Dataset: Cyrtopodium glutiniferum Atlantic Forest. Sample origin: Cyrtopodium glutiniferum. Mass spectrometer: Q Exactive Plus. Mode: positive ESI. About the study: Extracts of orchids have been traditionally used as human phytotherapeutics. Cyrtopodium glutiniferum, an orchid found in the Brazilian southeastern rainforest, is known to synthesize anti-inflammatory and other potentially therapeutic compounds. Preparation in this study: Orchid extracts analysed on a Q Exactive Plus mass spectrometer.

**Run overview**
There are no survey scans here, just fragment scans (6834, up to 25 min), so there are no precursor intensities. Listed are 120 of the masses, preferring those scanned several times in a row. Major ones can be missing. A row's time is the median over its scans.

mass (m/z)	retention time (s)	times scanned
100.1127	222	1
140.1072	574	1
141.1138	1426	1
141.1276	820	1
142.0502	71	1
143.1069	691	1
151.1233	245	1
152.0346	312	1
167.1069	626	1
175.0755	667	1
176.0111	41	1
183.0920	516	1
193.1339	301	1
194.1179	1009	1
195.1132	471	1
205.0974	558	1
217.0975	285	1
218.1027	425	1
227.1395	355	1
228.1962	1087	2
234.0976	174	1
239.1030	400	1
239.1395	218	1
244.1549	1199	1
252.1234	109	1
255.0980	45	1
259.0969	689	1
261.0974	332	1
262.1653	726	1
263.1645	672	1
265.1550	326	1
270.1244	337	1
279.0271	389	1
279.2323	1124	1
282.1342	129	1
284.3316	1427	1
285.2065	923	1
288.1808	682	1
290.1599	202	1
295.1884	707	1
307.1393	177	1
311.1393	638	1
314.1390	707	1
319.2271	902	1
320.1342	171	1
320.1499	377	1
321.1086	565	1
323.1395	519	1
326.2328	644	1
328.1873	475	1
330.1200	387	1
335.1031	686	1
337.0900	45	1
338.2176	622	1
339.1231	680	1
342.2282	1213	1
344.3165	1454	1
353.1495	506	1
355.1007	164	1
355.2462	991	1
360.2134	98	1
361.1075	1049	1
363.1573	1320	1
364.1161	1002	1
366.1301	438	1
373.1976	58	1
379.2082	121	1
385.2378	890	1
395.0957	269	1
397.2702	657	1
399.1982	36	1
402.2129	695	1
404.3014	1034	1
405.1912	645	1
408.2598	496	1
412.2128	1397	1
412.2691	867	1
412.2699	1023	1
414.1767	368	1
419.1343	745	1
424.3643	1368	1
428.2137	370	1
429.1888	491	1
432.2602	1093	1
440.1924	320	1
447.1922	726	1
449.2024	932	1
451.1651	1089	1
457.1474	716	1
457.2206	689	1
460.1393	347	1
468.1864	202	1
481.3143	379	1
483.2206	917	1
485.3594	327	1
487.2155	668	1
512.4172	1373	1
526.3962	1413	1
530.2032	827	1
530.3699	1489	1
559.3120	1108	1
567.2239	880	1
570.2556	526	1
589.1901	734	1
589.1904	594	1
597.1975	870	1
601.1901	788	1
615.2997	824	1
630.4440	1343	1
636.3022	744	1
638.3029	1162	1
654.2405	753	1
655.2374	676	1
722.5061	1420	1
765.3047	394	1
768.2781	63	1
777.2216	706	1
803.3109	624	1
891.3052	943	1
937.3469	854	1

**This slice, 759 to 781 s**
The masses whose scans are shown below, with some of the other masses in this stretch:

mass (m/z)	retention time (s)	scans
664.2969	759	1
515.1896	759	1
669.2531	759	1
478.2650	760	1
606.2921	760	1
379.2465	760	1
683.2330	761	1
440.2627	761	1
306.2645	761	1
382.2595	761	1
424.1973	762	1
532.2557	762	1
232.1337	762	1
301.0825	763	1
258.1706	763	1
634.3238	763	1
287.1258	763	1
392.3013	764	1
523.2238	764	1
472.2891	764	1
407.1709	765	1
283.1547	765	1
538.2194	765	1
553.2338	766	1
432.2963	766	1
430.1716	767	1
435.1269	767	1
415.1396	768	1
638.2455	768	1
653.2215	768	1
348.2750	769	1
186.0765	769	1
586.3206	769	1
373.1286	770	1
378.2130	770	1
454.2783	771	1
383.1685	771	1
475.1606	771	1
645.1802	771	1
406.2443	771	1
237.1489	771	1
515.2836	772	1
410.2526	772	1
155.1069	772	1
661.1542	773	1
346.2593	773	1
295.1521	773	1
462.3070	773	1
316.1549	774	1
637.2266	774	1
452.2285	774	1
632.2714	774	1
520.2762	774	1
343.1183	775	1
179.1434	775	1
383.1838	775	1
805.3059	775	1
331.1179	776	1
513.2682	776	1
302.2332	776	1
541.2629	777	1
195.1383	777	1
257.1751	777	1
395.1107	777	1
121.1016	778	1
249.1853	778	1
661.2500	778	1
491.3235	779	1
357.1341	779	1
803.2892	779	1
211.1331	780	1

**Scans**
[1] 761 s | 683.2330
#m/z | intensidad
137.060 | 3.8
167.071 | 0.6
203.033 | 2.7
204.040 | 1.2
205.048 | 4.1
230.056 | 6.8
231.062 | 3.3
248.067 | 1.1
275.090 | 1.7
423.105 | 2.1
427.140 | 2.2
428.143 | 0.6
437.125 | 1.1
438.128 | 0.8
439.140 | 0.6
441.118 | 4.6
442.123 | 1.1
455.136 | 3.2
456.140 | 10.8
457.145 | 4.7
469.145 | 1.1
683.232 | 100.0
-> Ion C33H40NaO14+, likely [M+Na]+ of C33H40O14; structure open. Class: Furanoid lignans.
Peak formulas, by exact mass:
- 683.232 = C33H40NaO14+ (precursor)
- 456.140 = C22H25NaO9+•
- 455.136 = C24H23O9+
- 441.118 = C21H22NaO9+
- 437.125 = C24H21O8+
- 427.140 = C21H24NaO8+
- 275.090 = C13H16NaO5+
- 248.067 = C11H13NaO5+•
- 230.056 = C11H11NaO4+•
- 205.048 = C9H10NaO4+
- 204.040 = C9H9NaO4+•
- 203.033 = C9H8NaO4+
- 167.071 = C9H11O3+
- 137.060 = C8H9O2+

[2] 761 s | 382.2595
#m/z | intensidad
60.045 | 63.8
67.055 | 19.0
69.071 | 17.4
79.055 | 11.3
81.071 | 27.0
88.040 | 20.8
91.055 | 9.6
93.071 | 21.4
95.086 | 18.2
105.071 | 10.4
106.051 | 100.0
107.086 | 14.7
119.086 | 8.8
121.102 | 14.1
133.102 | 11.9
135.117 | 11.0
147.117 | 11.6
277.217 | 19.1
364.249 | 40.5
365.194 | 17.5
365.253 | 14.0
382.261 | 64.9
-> The ion is C21H36NO5+. Class: Carboxylic acids and derivatives. May be an in-source fragment.
Peak formulas, by exact mass:
- 382.261 = C21H36NO5+ (precursor)
- 364.249 = C21H34NO4+ loss of H2O
- 277.217 = C18H29O2+ loss of C3H7NO3
- 147.117 = C11H15+
- 135.117 = C10H15+
- 133.102 = C10H13+
- 121.102 = C9H13+
- 119.086 = C9H11+
- 107.086 = C8H11+
- 106.051 = C3H8NO3+
- 105.071 = C8H9+
- 95.086 = C7H11+
- 93.071 = C7H9+
- 91.055 = C7H7+
- 88.040 = C3H6NO2+
- 81.071 = C6H9+
- 79.055 = C6H7+
- 69.071 = C5H9+
- 67.055 = C5H7+
- 60.045 = C2H6NO+

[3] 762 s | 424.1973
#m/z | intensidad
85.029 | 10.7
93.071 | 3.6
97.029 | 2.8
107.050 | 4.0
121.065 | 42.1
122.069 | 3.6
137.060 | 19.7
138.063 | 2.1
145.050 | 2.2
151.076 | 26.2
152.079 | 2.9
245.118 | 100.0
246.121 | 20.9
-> Ion C21H30NO8+, likely [M+NH4]+ of C21H26O8; structure open. Class: Stilbenes.
Peak formulas, by exact mass:
- 245.118 = C15H17O3+ loss of C6H13NO5
- 151.076 = C9H11O2+
- 137.060 = C8H9O2+
- 121.065 = C8H9O+
- 85.029 = C4H5O2+

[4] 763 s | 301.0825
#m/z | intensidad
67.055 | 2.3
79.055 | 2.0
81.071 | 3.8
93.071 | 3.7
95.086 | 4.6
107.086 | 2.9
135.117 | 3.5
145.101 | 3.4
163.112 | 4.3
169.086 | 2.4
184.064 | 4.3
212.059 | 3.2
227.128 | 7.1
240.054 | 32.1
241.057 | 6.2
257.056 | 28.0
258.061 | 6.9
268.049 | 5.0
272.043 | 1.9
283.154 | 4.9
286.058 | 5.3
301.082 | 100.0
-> Ion C15H13N2O5+, likely [M+H]+ of C15H12N2O5; structure open.
Peak formulas, by exact mass:
- 301.082 = C15H13N2O5+ (precursor)
- 268.049 = C14H8N2O4+•
- 257.056 = C13H9N2O4+ loss of C2H4O
- 240.054 = C13H8N2O3+•
- 184.064 = C11H8N2O+•
- 93.071 = C7H9+
- 79.055 = C6H7+
- 67.055 = C5H7+
Candidates for C15H12N2O5 [M+H]+, with the chance of each:
- COc1cc2nc3ccc(C(=O)O)cn3c(=O)c2cc1OC (0.10)
- something else (0.90)

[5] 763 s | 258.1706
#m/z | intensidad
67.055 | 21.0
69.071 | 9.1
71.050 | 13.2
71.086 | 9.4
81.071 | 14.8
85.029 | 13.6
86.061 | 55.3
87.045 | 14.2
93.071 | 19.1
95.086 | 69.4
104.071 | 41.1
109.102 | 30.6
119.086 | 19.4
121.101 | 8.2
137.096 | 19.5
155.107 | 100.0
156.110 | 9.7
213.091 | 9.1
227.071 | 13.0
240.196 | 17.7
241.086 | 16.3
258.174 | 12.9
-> Ion C13H24NO4+, likely [M+H]+ of C13H23NO4; structure open.
Peak formulas, by exact mass:
- 258.174 = C13H24NO4+ (precursor)
- 155.107 = C9H15O2+ loss of C4H9NO2
- 137.096 = C9H13O+ loss of C4H11NO3
- 121.101 = C9H13+ loss of C4H11NO4
- 119.086 = C9H11+
- 109.102 = C8H13+ loss of C5H11NO4
- 104.071 = C4H10NO2+ loss of C9H14O2
- 95.086 = C7H11+ loss of C6H13NO4
- 93.071 = C7H9+ loss of C6H15NO4
- 87.045 = C4H7O2+ loss of C9H17NO2
- 86.061 = C4H8NO+ loss of C9H16O3
- 85.029 = C4H5O2+ loss of C9H19NO2
- 81.071 = C6H9+ loss of C7H15NO4
- 71.086 = C5H11+ loss of C8H13NO4
- 71.050 = C4H7O+ loss of C9H17NO3
- 69.071 = C5H9+ loss of C8H15NO4
- 67.055 = C5H7+ loss of C8H17NO4

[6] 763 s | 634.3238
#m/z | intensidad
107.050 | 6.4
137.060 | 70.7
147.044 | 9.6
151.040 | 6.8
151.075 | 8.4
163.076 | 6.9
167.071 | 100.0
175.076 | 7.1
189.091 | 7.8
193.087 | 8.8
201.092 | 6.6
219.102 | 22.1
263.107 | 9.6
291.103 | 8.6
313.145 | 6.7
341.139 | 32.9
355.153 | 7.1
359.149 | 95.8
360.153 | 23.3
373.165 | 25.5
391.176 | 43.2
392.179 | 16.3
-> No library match. Formula: undetermined. Small ions: 107.050 C7H7O+.

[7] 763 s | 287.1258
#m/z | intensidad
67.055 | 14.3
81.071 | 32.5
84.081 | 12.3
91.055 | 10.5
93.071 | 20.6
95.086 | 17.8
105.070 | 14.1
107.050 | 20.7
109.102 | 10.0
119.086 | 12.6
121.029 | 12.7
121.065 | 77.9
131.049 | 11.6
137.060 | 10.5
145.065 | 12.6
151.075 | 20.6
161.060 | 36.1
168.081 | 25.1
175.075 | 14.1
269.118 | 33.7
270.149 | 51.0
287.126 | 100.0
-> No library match. Formula: undetermined. Small ions: 121.065 C8H9O+, 119.086 C9H11+, 109.102 C8H13+, 107.050 C7H7O+, 105.070 C8H9+, 95.086 C7H11+, 93.071 C7H9+, 91.055 C7H7+, 84.081 C5H10N+, 81.071 C6H9+, 67.055 C5H7+.

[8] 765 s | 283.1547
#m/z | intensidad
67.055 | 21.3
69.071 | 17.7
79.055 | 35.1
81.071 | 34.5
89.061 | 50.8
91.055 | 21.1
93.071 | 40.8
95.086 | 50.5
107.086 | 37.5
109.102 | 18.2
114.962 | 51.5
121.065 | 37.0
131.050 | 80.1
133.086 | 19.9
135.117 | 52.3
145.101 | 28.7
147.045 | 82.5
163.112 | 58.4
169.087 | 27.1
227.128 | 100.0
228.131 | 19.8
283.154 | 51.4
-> Ion C15H23O5+, likely [M+H]+ of C15H22O5; structure open.
Peak formulas, by exact mass:
- 283.154 = C15H23O5+ (precursor)
- 227.128 = C12H19O4+ loss of C3H4O
- 169.087 = C9H13O3+ loss of C6H10O2
- 163.112 = C11H15O+ loss of C4H8O4
- 147.045 = C9H7O2+
- 145.101 = C11H13+ loss of C4H10O5
- 135.117 = C10H15+ loss of C5H8O5
- 133.086 = C6H13O3+ loss of C9H10O2
- 131.050 = C9H7O+
- 121.065 = C8H9O+ loss of C7H14O4
- 109.102 = C8H13+ loss of C7H10O5
- 107.086 = C8H11+ loss of C7H12O5
- 95.086 = C7H11+ loss of C8H12O5
- 93.071 = C7H9+ loss of C8H14O5
- 91.055 = C7H7+ loss of C8H16O5
- 89.061 = C4H9O2+ loss of C11H14O3
- 81.071 = C6H9+
- 79.055 = C6H7+
- 69.071 = C5H9+
- 67.055 = C5H7+

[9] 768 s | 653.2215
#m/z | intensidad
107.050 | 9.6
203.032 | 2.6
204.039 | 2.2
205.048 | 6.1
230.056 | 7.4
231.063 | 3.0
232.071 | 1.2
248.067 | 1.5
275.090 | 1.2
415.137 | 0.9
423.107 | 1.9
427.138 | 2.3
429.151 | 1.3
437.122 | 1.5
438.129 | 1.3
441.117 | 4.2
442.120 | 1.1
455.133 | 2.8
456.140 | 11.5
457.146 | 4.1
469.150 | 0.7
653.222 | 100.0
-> Ion C32H38NaO13+, likely [M+Na]+ of C32H38O13; structure open. Class: Furanoid lignans.
Peak formulas, by exact mass:
- 653.222 = C32H38NaO13+ (precursor)
- 456.140 = C22H25NaO9+•
- 455.133 = C22H24NaO9+ loss of C10H14O4
- 441.117 = C21H22NaO9+
- 438.129 = C22H23NaO8+•
- 437.122 = C22H22NaO8+
- 427.138 = C21H24NaO8+
- 423.107 = C21H20NaO8+
- 415.137 = C20H24NaO8+
- 275.090 = C13H16NaO5+
- 248.067 = C11H13NaO5+•
- 232.071 = C11H13NaO4+•
- 231.063 = C11H12NaO4+
- 230.056 = C11H11NaO4+•
- 205.048 = C9H10NaO4+
- 203.032 = C9H8NaO4+
- 107.050 = C7H7O+
Candidates for C32H38O13 [M+Na]+, with the chance of each:
- COc1cc(C(O)C(CO)Oc2c(OC)cc(C3OCC(C(=O)c4cc(OC)c(O)c(OC)c4)C3CO)cc2OC)ccc1O (0.18)
- something else (0.82)

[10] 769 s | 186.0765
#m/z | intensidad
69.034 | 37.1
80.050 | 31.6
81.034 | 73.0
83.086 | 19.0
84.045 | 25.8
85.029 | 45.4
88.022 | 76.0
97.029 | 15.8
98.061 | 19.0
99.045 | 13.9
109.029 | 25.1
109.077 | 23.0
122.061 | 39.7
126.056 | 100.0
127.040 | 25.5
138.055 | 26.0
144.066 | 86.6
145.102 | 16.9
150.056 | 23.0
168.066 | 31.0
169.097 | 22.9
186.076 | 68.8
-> The ion is C8H12NO4+.
Peak formulas, by exact mass:
- 186.076 = C8H12NO4+ (precursor)
- 168.066 = C8H10NO3+ loss of H2O
- 150.056 = C8H8NO2+ loss of 2 H2O
- 144.066 = C6H10NO3+ loss of C2H2O
- 138.055 = C7H8NO2+ loss of CH4O2
- 127.040 = C6H7O3+ loss of C2H5NO
- 126.056 = C6H8NO2+ loss of C2H4O2
- 122.061 = C7H8NO+ loss of CH2O2 + H2O
- 109.029 = C6H5O2+ loss of C2H7NO2
- 99.045 = C5H7O2+ loss of C3H5NO2
- 98.061 = C5H8NO+ loss of C3H4O3
- 97.029 = C5H5O2+ loss of C3H7NO2
- 85.029 = C4H5O2+ loss of C4H7NO2
- 84.045 = C4H6NO+ loss of C4H6O3
- 83.086 = C6H11+ loss of C2HNO4
- 81.034 = C5H5O+ loss of C3H7NO3
- 80.050 = C5H6N+ loss of C3H6O4
- 69.034 = C4H5O+ loss of C4H7NO3
Candidates, with the chance of each:
- N-Acetyl-D-Mannosamine, CC(=O)NC(C=O)C(O)C(O)C(O)CO as [M+H-2H2O]+ (0.21)
- 2-Acetamidoglucal, CC(=O)NC1=COC(CO)C(O)C1O as [M+H-H2O]+ (0.06)
- CC(=O)NC1C2OCC(O2)C(O)C1O as [M+H-H2O]+ (0.04)
- something else (0.69)

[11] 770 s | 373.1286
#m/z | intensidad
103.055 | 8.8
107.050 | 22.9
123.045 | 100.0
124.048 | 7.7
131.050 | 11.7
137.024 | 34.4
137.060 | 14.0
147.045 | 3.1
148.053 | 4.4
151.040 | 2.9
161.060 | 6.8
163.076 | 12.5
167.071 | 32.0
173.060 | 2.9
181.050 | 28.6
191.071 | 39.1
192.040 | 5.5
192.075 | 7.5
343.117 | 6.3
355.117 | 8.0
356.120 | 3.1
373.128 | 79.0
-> Tentative composition C20H21O7+.
Peak formulas, by exact mass:
- 373.128 = C20H21O7+ (precursor)
- 191.071 = C11H11O3+ loss of C9H10O4
- 181.050 = C9H9O4+ loss of C11H12O3
- 167.071 = C9H11O3+
- 163.076 = C10H11O2+
- 161.060 = C10H9O2+
- 137.060 = C8H9O2+
- 137.024 = C7H5O3+
- 131.050 = C9H7O+
- 123.045 = C7H7O2+
- 107.050 = C7H7O+
- 103.055 = C8H7+

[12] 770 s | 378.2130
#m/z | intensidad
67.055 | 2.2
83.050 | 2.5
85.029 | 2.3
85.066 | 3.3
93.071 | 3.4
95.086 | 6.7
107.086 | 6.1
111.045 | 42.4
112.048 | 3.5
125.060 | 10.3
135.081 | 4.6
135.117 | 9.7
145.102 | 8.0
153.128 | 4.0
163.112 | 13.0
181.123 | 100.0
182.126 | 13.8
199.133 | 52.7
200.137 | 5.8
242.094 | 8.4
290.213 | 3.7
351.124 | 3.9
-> Ion C17H32NO8+, likely [M+NH4]+ of C17H28O8; structure open.
Peak formulas, by exact mass:
- 199.133 = C11H19O3+ loss of C6H13NO5
- 181.123 = C11H17O2+ loss of C6H15NO6
- 163.112 = C11H15O+
- 153.128 = C10H17O+
- 145.102 = C11H13+
- 135.117 = C10H15+
- 135.081 = C9H11O+
- 125.060 = C7H9O2+
- 111.045 = C6H7O2+
- 107.086 = C8H11+
- 95.086 = C7H11+

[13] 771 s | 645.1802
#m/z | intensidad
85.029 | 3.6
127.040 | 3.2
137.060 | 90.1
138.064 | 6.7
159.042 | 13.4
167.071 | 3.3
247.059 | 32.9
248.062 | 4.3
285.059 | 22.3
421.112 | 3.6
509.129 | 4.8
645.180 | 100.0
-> Ion C29H34NaO15+, likely [M+Na]+ of C29H34O15; structure open.
Peak formulas, by exact mass:
- 645.180 = C29H34NaO15+ (precursor)
- 509.129 = C21H26NaO13+ loss of C8H8O2
- 421.112 = C18H22NaO10+
- 285.059 = C10H14NaO8+
- 247.059 = C11H12NaO5+
- 159.042 = C8H8NaO2+
- 137.060 = C8H9O2+
- 85.029 = C4H5O2+

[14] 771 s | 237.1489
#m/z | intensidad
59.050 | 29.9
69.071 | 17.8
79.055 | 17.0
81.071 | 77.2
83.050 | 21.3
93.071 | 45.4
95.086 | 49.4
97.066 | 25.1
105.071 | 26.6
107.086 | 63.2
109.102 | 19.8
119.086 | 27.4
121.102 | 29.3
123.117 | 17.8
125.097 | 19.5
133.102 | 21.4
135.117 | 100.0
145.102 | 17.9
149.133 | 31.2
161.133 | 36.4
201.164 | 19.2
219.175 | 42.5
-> The ion is C14H21O3+.
Peak formulas, by exact mass:
- 161.133 = C12H17+ loss of C2H4O3
- 149.133 = C11H17+ loss of C3H4O3
- 145.102 = C11H13+ loss of C3H8O3
- 135.117 = C10H15+ loss of C4H6O3
- 133.102 = C10H13+ loss of C4H8O3
- 125.097 = C8H13O+ loss of C6H8O2
- 123.117 = C9H15+ loss of C5H6O3
- 121.102 = C9H13+ loss of C5H8O3
- 119.086 = C9H11+ loss of C5H10O3
- 109.102 = C8H13+ loss of C6H8O3
- 107.086 = C8H11+ loss of C6H10O3
- 105.071 = C8H9+ loss of C6H12O3
- 97.066 = C6H9O+ loss of C8H12O2
- 95.086 = C7H11+ loss of C7H10O3
- 93.071 = C7H9+ loss of C7H12O3
- 83.050 = C5H7O+ loss of C9H14O2
- 81.071 = C6H9+ loss of C8H12O3
- 79.055 = C6H7+ loss of C8H14O3
- 69.071 = C5H9+ loss of C9H12O3
- 59.050 = C3H7O+ loss of C11H14O2

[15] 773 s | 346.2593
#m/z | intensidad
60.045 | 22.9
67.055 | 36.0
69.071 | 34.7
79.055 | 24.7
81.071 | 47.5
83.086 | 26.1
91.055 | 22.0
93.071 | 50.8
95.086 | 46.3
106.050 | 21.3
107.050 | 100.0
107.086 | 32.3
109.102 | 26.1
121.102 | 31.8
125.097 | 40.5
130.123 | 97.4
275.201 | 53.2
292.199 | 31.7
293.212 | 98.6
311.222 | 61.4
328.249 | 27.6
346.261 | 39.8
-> The ion is C18H36NO5+.
Peak formulas, by exact mass:
- 346.261 = C18H36NO5+ (precursor)
- 328.249 = C18H34NO4+ loss of H2O
- 311.222 = C18H31O4+ loss of H2O + NH3
- 293.212 = C18H29O3+ loss of 2 H2O + NH3
- 275.201 = C18H27O2+
- 125.097 = C8H13O+
- 121.102 = C9H13+
- 109.102 = C8H13+
- 107.086 = C8H11+
- 107.050 = C7H7O+
- 95.086 = C7H11+
- 93.071 = C7H9+
- 91.055 = C7H7+
- 83.086 = C6H11+
- 81.071 = C6H9+
- 79.055 = C6H7+
- 69.071 = C5H9+
- 67.055 = C5H7+

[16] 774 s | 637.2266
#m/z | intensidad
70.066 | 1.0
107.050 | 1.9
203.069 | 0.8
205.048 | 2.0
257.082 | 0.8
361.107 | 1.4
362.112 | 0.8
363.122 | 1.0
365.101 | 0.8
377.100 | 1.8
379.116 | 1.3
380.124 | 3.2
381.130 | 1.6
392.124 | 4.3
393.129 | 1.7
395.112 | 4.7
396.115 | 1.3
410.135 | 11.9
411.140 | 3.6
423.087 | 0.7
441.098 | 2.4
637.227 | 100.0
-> Ion C32H38NaO12+, likely [M+Na]+ of C32H38O12; structure open.
Peak formulas, by exact mass:
- 637.227 = C32H38NaO12+ (precursor)
- 410.135 = C21H23NaO7+•
- 395.112 = C20H20NaO7+
- 392.124 = C21H21NaO6+•
- 380.124 = C20H21NaO6+•
- 379.116 = C20H20NaO6+
- 365.101 = C19H18NaO6+
- 363.122 = C20H20NaO5+
- 361.107 = C20H18NaO5+
- 257.082 = C15H13O4+
- 205.048 = C9H10NaO4+
- 203.069 = C10H12NaO3+
- 107.050 = C7H7O+
Candidates for C32H38O12 [M+Na]+, with the chance of each:
- COc1cc(C(O)C(CO)Oc2c(OC)cc(C3Oc4c(OC)cc(C=CCO)cc4C3CO)cc2OC)cc(OC)c1O (in silico) (0.19)
- something else (0.81)

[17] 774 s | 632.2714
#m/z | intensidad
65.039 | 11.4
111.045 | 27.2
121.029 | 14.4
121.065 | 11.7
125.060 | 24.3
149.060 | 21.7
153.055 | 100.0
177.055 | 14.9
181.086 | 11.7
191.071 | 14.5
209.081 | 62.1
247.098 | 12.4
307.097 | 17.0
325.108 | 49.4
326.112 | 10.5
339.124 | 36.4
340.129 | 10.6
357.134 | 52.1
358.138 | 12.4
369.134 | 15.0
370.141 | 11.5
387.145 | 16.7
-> Appears at about the same time as scan 16, and together they fit one molecule, C32H38O12, as [M+Na]+ there and [M+NH4]+ here. So this ion is probably C32H42NO12+.
Peak formulas, by exact mass:
- 387.145 = C21H23O7+
- 369.134 = C21H21O6+
- 357.134 = C20H21O6+
- 339.124 = C20H19O5+
- 325.108 = C19H17O5+
- 307.097 = C19H15O4+
- 247.098 = C14H15O4+
- 209.081 = C11H13O4+
- 191.071 = C11H11O3+
- 181.086 = C10H13O3+
- 177.055 = C10H9O3+
- 153.055 = C8H9O3+
- 149.060 = C9H9O2+
- 125.060 = C7H9O2+
- 121.065 = C8H9O+
- 121.029 = C7H5O2+
- 111.045 = C6H7O2+
- 65.039 = C5H5+
Candidates for C32H38O12 [M+NH4]+, with the chance of each:
- buddlenol C, COc1cc(C(O)C(CO)Oc2c(OC)cc(C3OCC4C(c5cc(OC)c(O)c(OC)c5)OCC34)cc2OC)ccc1O (0.10)
- something else (0.90)

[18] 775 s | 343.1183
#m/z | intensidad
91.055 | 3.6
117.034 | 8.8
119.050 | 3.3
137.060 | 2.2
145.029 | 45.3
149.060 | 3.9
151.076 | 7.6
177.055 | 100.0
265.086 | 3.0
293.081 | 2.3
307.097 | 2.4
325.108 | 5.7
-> Ion C19H19O6+, likely [M+H]+ of C19H18O6; structure open.
Peak formulas, by exact mass:
- 325.108 = C19H17O5+ loss of H2O
- 177.055 = C10H9O3+ loss of C9H10O3
- 151.076 = C9H11O2+ loss of C10H8O4
- 145.029 = C9H5O2+ loss of C10H14O4
- 117.034 = C8H5O+

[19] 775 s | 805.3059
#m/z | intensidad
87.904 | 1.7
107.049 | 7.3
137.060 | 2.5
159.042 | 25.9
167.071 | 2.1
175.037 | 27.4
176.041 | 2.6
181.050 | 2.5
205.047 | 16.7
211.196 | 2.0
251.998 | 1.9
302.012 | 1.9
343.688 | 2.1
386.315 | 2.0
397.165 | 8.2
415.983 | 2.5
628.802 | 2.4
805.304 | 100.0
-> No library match. Formula: undetermined. Small ions: 167.071 C9H11O3+, 107.049 C7H7O+.

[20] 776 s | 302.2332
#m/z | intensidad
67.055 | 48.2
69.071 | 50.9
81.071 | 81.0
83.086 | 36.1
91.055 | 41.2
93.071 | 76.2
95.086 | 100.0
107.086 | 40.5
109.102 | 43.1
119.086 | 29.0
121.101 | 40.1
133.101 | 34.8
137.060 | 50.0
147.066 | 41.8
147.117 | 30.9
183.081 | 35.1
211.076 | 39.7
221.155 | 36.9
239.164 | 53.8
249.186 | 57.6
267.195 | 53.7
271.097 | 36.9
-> Ion C16H32NO4+, likely [M+NH4]+ of C16H28O4; structure open.
Peak formulas, by exact mass:
- 249.186 = C16H25O2+ loss of 2 H2O + NH3
- 239.164 = C14H23O3+
- 221.155 = C14H21O2+
- 147.117 = C11H15+
- 147.066 = C6H11O4+ loss of C10H21N
- 137.060 = C8H9O2+
- 133.101 = C10H13+
- 121.101 = C9H13+
- 119.086 = C9H11+
- 109.102 = C8H13+ loss of C8H19NO4
- 107.086 = C8H11+
- 95.086 = C7H11+
- 93.071 = C7H9+
- 91.055 = C7H7+
- 83.086 = C6H11+
- 81.071 = C6H9+
- 69.071 = C5H9+
- 67.055 = C5H7+

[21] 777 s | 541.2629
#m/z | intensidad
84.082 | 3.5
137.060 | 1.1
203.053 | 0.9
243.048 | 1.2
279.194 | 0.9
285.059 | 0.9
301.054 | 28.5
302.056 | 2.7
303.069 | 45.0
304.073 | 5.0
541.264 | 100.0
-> Ion C25H42NaO11+, likely [M+Na]+ of C25H42O11; structure open.
Peak formulas, by exact mass:
- 541.264 = C25H42NaO11+ (precursor)
- 303.069 = C10H16NaO9+
- 301.054 = C10H14NaO9+

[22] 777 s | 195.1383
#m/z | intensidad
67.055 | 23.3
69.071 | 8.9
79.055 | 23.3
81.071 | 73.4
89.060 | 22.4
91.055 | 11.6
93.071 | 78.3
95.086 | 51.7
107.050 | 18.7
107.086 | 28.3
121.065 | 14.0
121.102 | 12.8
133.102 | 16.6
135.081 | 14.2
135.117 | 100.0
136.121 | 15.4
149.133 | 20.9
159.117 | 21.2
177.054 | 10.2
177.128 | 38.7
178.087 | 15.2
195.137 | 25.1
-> The ion is C12H19O2+.
Peak formulas, by exact mass:
- 195.137 = C12H19O2+ (precursor)
- 177.128 = C12H17O+ loss of H2O
- 159.117 = C12H15+ loss of 2 H2O
- 149.133 = C11H17+ loss of CH2O2
- 135.117 = C10H15+ loss of C2H4O2
- 135.081 = C9H11O+ loss of C3H8O
- 133.102 = C10H13+ loss of C2H6O2
- 121.102 = C9H13+ loss of C3H6O2
- 121.065 = C8H9O+ loss of C4H10O
- 107.086 = C8H11+ loss of C4H8O2
- 107.050 = C7H7O+ loss of C5H12O
- 95.086 = C7H11+ loss of C5H8O2
- 93.071 = C7H9+ loss of C5H10O2
- 91.055 = C7H7+ loss of C5H12O2
- 81.071 = C6H9+ loss of C6H10O2
- 79.055 = C6H7+ loss of C6H12O2
- 69.071 = C5H9+ loss of C7H10O2
- 67.055 = C5H7+ loss of C7H12O2

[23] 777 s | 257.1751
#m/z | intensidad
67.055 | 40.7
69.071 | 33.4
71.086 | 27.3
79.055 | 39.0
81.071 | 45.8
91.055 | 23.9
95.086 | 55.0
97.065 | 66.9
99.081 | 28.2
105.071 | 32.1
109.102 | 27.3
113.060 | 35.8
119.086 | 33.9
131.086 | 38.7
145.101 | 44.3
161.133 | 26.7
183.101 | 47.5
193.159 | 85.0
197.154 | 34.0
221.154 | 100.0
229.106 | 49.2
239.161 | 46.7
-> The ion is C14H25O4+.
Peak formulas, by exact mass:
- 221.154 = C14H21O2+ loss of 2 H2O
- 197.154 = C12H21O2+ loss of C2H4O2
- 193.159 = C13H21O+ loss of CH2O2 + H2O
- 161.133 = C12H17+
- 145.101 = C11H13+
- 131.086 = C10H11+
- 119.086 = C9H11+
- 113.060 = C6H9O2+ loss of C8H16O2
- 109.102 = C8H13+ loss of C6H12O4
- 105.071 = C8H9+
- 99.081 = C6H11O+ loss of C8H14O3
- 97.065 = C6H9O+ loss of C8H16O3
- 95.086 = C7H11+ loss of C7H14O4
- 91.055 = C7H7+
- 81.071 = C6H9+ loss of C8H16O4
- 79.055 = C6H7+ loss of C8H18O4
- 71.086 = C5H11+ loss of C9H14O4
- 69.071 = C5H9+ loss of C9H16O4
- 67.055 = C5H7+ loss of C9H18O4

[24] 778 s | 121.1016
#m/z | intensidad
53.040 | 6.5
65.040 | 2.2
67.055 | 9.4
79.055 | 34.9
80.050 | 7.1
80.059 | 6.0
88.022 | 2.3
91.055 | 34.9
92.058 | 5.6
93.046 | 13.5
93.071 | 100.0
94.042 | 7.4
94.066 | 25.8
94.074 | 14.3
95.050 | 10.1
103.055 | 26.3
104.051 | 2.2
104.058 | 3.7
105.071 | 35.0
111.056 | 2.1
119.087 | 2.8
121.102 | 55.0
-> The ion is C9H13+.
Peak formulas, by exact mass:
- 121.102 = C9H13+ (precursor)
- 105.071 = C8H9+ loss of CH4
- 93.071 = C7H9+ loss of C2H4
- 91.055 = C7H7+ loss of C2H6
- 79.055 = C6H7+ loss of C3H6
- 67.055 = C5H7+ loss of C4H6
- 53.040 = C4H5+ loss of C5H8

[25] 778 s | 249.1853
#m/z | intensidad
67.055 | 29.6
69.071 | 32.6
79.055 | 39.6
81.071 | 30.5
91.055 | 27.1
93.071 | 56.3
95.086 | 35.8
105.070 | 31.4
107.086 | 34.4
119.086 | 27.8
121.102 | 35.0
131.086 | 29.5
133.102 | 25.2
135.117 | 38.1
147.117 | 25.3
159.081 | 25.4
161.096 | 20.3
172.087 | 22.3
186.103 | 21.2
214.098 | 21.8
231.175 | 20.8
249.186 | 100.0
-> Comes out with scan 20, and together they fit one molecule, C16H28O4, as [M+NH4]+ there and [M+H-2H2O]+ here. That would make the ion C16H25O2+.
Peak formulas, by exact mass:
- 249.186 = C16H25O2+ (precursor)
- 231.175 = C16H23O+ loss of H2O
- 161.096 = C11H13O+ loss of C5H12O
- 147.117 = C11H15+ loss of C5H10O2
- 135.117 = C10H15+ loss of C6H10O2
- 133.102 = C10H13+ loss of C6H12O2
- 131.086 = C10H11+ loss of C6H14O2
- 121.102 = C9H13+ loss of C7H12O2
- 119.086 = C9H11+ loss of C7H14O2
- 107.086 = C8H11+ loss of C8H14O2
- 105.070 = C8H9+ loss of C8H16O2
- 95.086 = C7H11+ loss of C9H14O2
- 93.071 = C7H9+ loss of C9H16O2
- 91.055 = C7H7+ loss of C9H18O2
- 81.071 = C6H9+ loss of C10H16O2
- 79.055 = C6H7+ loss of C10H18O2
- 69.071 = C5H9+ loss of C11H16O2
- 67.055 = C5H7+ loss of C11H18O2

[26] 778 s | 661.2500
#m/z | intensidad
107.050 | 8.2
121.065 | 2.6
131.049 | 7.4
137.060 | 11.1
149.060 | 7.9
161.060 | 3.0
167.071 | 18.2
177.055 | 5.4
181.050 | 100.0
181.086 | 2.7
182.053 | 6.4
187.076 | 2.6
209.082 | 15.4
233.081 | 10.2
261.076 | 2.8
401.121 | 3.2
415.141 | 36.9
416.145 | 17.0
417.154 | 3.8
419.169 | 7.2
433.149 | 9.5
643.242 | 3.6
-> Ion C33H41O14+, likely [M+H]+ of C33H40O14; structure open. Class: Furanoid lignans.
Peak formulas, by exact mass:
- 415.141 = C22H23O8+
- 233.081 = C13H13O4+
- 209.082 = C11H13O4+
- 181.050 = C9H9O4+
- 177.055 = C10H9O3+
- 167.071 = C9H11O3+
- 149.060 = C9H9O2+
- 137.060 = C8H9O2+
- 131.049 = C9H7O+
- 107.050 = C7H7O+

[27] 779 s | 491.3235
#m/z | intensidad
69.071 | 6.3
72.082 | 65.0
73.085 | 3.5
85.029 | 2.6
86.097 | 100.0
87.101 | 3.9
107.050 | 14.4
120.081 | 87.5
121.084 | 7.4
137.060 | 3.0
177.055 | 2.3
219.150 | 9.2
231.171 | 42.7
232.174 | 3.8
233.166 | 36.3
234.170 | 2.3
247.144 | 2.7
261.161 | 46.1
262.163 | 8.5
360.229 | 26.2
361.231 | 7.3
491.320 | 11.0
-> Ion C26H43N4O5+, likely [M+H]+ of C26H42N4O5; structure open. Class: Polypeptides.
Peak formulas, by exact mass:
- 491.320 = C26H43N4O5+ (precursor)
- 360.229 = C20H30N3O3+ loss of C6H13NO2
- 261.161 = C15H21N2O2+
- 233.166 = C14H21N2O+
- 231.171 = C11H23N2O3+
- 219.150 = C13H19N2O+
- 120.081 = C8H10N+
- 107.050 = C7H7O+
- 86.097 = C5H12N+
- 72.082 = C4H10N+
- 69.071 = C5H9+

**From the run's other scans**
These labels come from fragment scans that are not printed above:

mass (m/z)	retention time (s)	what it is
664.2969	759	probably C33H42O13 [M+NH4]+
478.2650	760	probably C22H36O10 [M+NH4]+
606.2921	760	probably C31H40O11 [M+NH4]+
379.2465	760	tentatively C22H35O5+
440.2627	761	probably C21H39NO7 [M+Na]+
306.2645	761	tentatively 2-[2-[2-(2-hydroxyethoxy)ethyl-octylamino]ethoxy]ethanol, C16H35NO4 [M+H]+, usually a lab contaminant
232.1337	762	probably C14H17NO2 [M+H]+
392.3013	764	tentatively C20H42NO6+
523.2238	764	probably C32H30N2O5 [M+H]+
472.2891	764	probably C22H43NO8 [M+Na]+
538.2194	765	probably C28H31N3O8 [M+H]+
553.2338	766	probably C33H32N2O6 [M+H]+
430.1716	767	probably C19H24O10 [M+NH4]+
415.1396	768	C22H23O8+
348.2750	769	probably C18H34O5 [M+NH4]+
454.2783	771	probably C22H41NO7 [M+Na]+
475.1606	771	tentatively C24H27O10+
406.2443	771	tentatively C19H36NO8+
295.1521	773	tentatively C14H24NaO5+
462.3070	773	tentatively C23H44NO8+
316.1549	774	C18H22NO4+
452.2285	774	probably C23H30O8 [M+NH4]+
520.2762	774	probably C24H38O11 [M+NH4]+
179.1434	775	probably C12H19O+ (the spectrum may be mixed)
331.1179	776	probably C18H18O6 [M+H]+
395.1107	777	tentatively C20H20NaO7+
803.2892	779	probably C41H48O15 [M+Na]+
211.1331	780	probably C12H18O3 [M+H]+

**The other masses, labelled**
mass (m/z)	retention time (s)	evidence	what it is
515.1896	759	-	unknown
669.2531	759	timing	probably [M+Na]+ of the molecule that gives 664.2969 (C33H42O13)
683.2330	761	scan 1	probably C33H40O14 [M+Na]+
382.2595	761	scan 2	C21H36NO5+
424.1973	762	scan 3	probably C21H26O8 [M+NH4]+
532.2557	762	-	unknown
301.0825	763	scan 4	probably C15H12N2O5 [M+H]+
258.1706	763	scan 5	probably C13H23NO4 [M+H]+
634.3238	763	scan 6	unknown
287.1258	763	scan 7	unknown
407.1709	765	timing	probably [M+H]+ of the molecule that gives 424.1973 (C21H26O8)
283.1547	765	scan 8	probably C15H22O5 [M+H]+
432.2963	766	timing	probably [M+H]+ of the molecule that gives 454.2783 (C22H41NO7)
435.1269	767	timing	probably [M+Na]+ of the molecule that gives 430.1716 (C19H24O10)
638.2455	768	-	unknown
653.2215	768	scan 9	probably C32H38O13 [M+Na]+
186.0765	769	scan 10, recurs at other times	C8H12NO4+ (perhaps background, or a peak's tail)
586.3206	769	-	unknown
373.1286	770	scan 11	tentatively C20H21O7+
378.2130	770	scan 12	probably C17H28O8 [M+NH4]+
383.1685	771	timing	probably [M+Na]+ of the molecule that gives 378.2130 (C17H28O8)
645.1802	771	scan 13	probably C29H34O15 [M+Na]+
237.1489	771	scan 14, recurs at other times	C14H21O3+ (perhaps background, or a peak's tail)
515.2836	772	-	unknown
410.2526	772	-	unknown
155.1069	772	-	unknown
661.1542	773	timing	probably [M+K]+ of the molecule that gives 645.1802 (C29H34O15)
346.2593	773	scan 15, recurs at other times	C18H36NO5+ (perhaps background, or a peak's tail)
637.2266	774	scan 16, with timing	probably [M+Na]+ of the molecule that gives 632.2714 (C32H38O12)
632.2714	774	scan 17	probably C32H38O12 [M+NH4]+
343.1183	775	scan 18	probably C19H18O6 [M+H]+
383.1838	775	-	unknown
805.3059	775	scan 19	unknown
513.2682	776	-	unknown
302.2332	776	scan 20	probably C16H28O4 [M+NH4]+
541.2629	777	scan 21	probably C25H42O11 [M+Na]+
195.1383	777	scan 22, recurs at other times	C12H19O2+ (perhaps background, or a peak's tail)
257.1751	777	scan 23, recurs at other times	C14H25O4+ (perhaps background, or a peak's tail)
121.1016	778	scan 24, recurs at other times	C9H13+ (perhaps background, or a peak's tail)
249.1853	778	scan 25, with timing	probably [M+H-2H2O]+ of the molecule that gives 302.2332 (C16H28O4)
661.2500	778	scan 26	probably C33H40O14 [M+H]+
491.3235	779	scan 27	probably C26H42N4O5 [M+H]+
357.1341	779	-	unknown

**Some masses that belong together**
- At 759 s, 2 masses probably come from one molecule, C33H42O13: 664.2969 [M+NH4]+ and 669.2531 [M+Na]+.
- At 762 s, 2 masses probably come from one molecule, C21H26O8: 424.1973 [M+NH4]+ and 407.1709 [M+H]+.
- At 767 s, 2 masses probably come from one molecule, C19H24O10: 430.1716 [M+NH4]+ and 435.1269 [M+Na]+.
- At 770 s, 2 masses probably come from one molecule, C17H28O8: 378.2130 [M+NH4]+ and 383.1685 [M+Na]+.
- At 771 s, 2 masses probably come from one molecule, C22H41NO7: 454.2783 [M+Na]+ and 432.2963 [M+H]+.
- At 771 s, 2 masses probably come from one molecule, C29H34O15: 645.1802 [M+Na]+ and 661.1542 [M+K]+.
- At 774 s, 2 masses probably come from one molecule, C32H38O12: 632.2714 [M+NH4]+ and 637.2266 [M+Na]+.
- At 776 s, 2 masses probably come from one molecule, C16H28O4: 302.2332 [M+NH4]+ and 249.1853 [M+H-2H2O]+.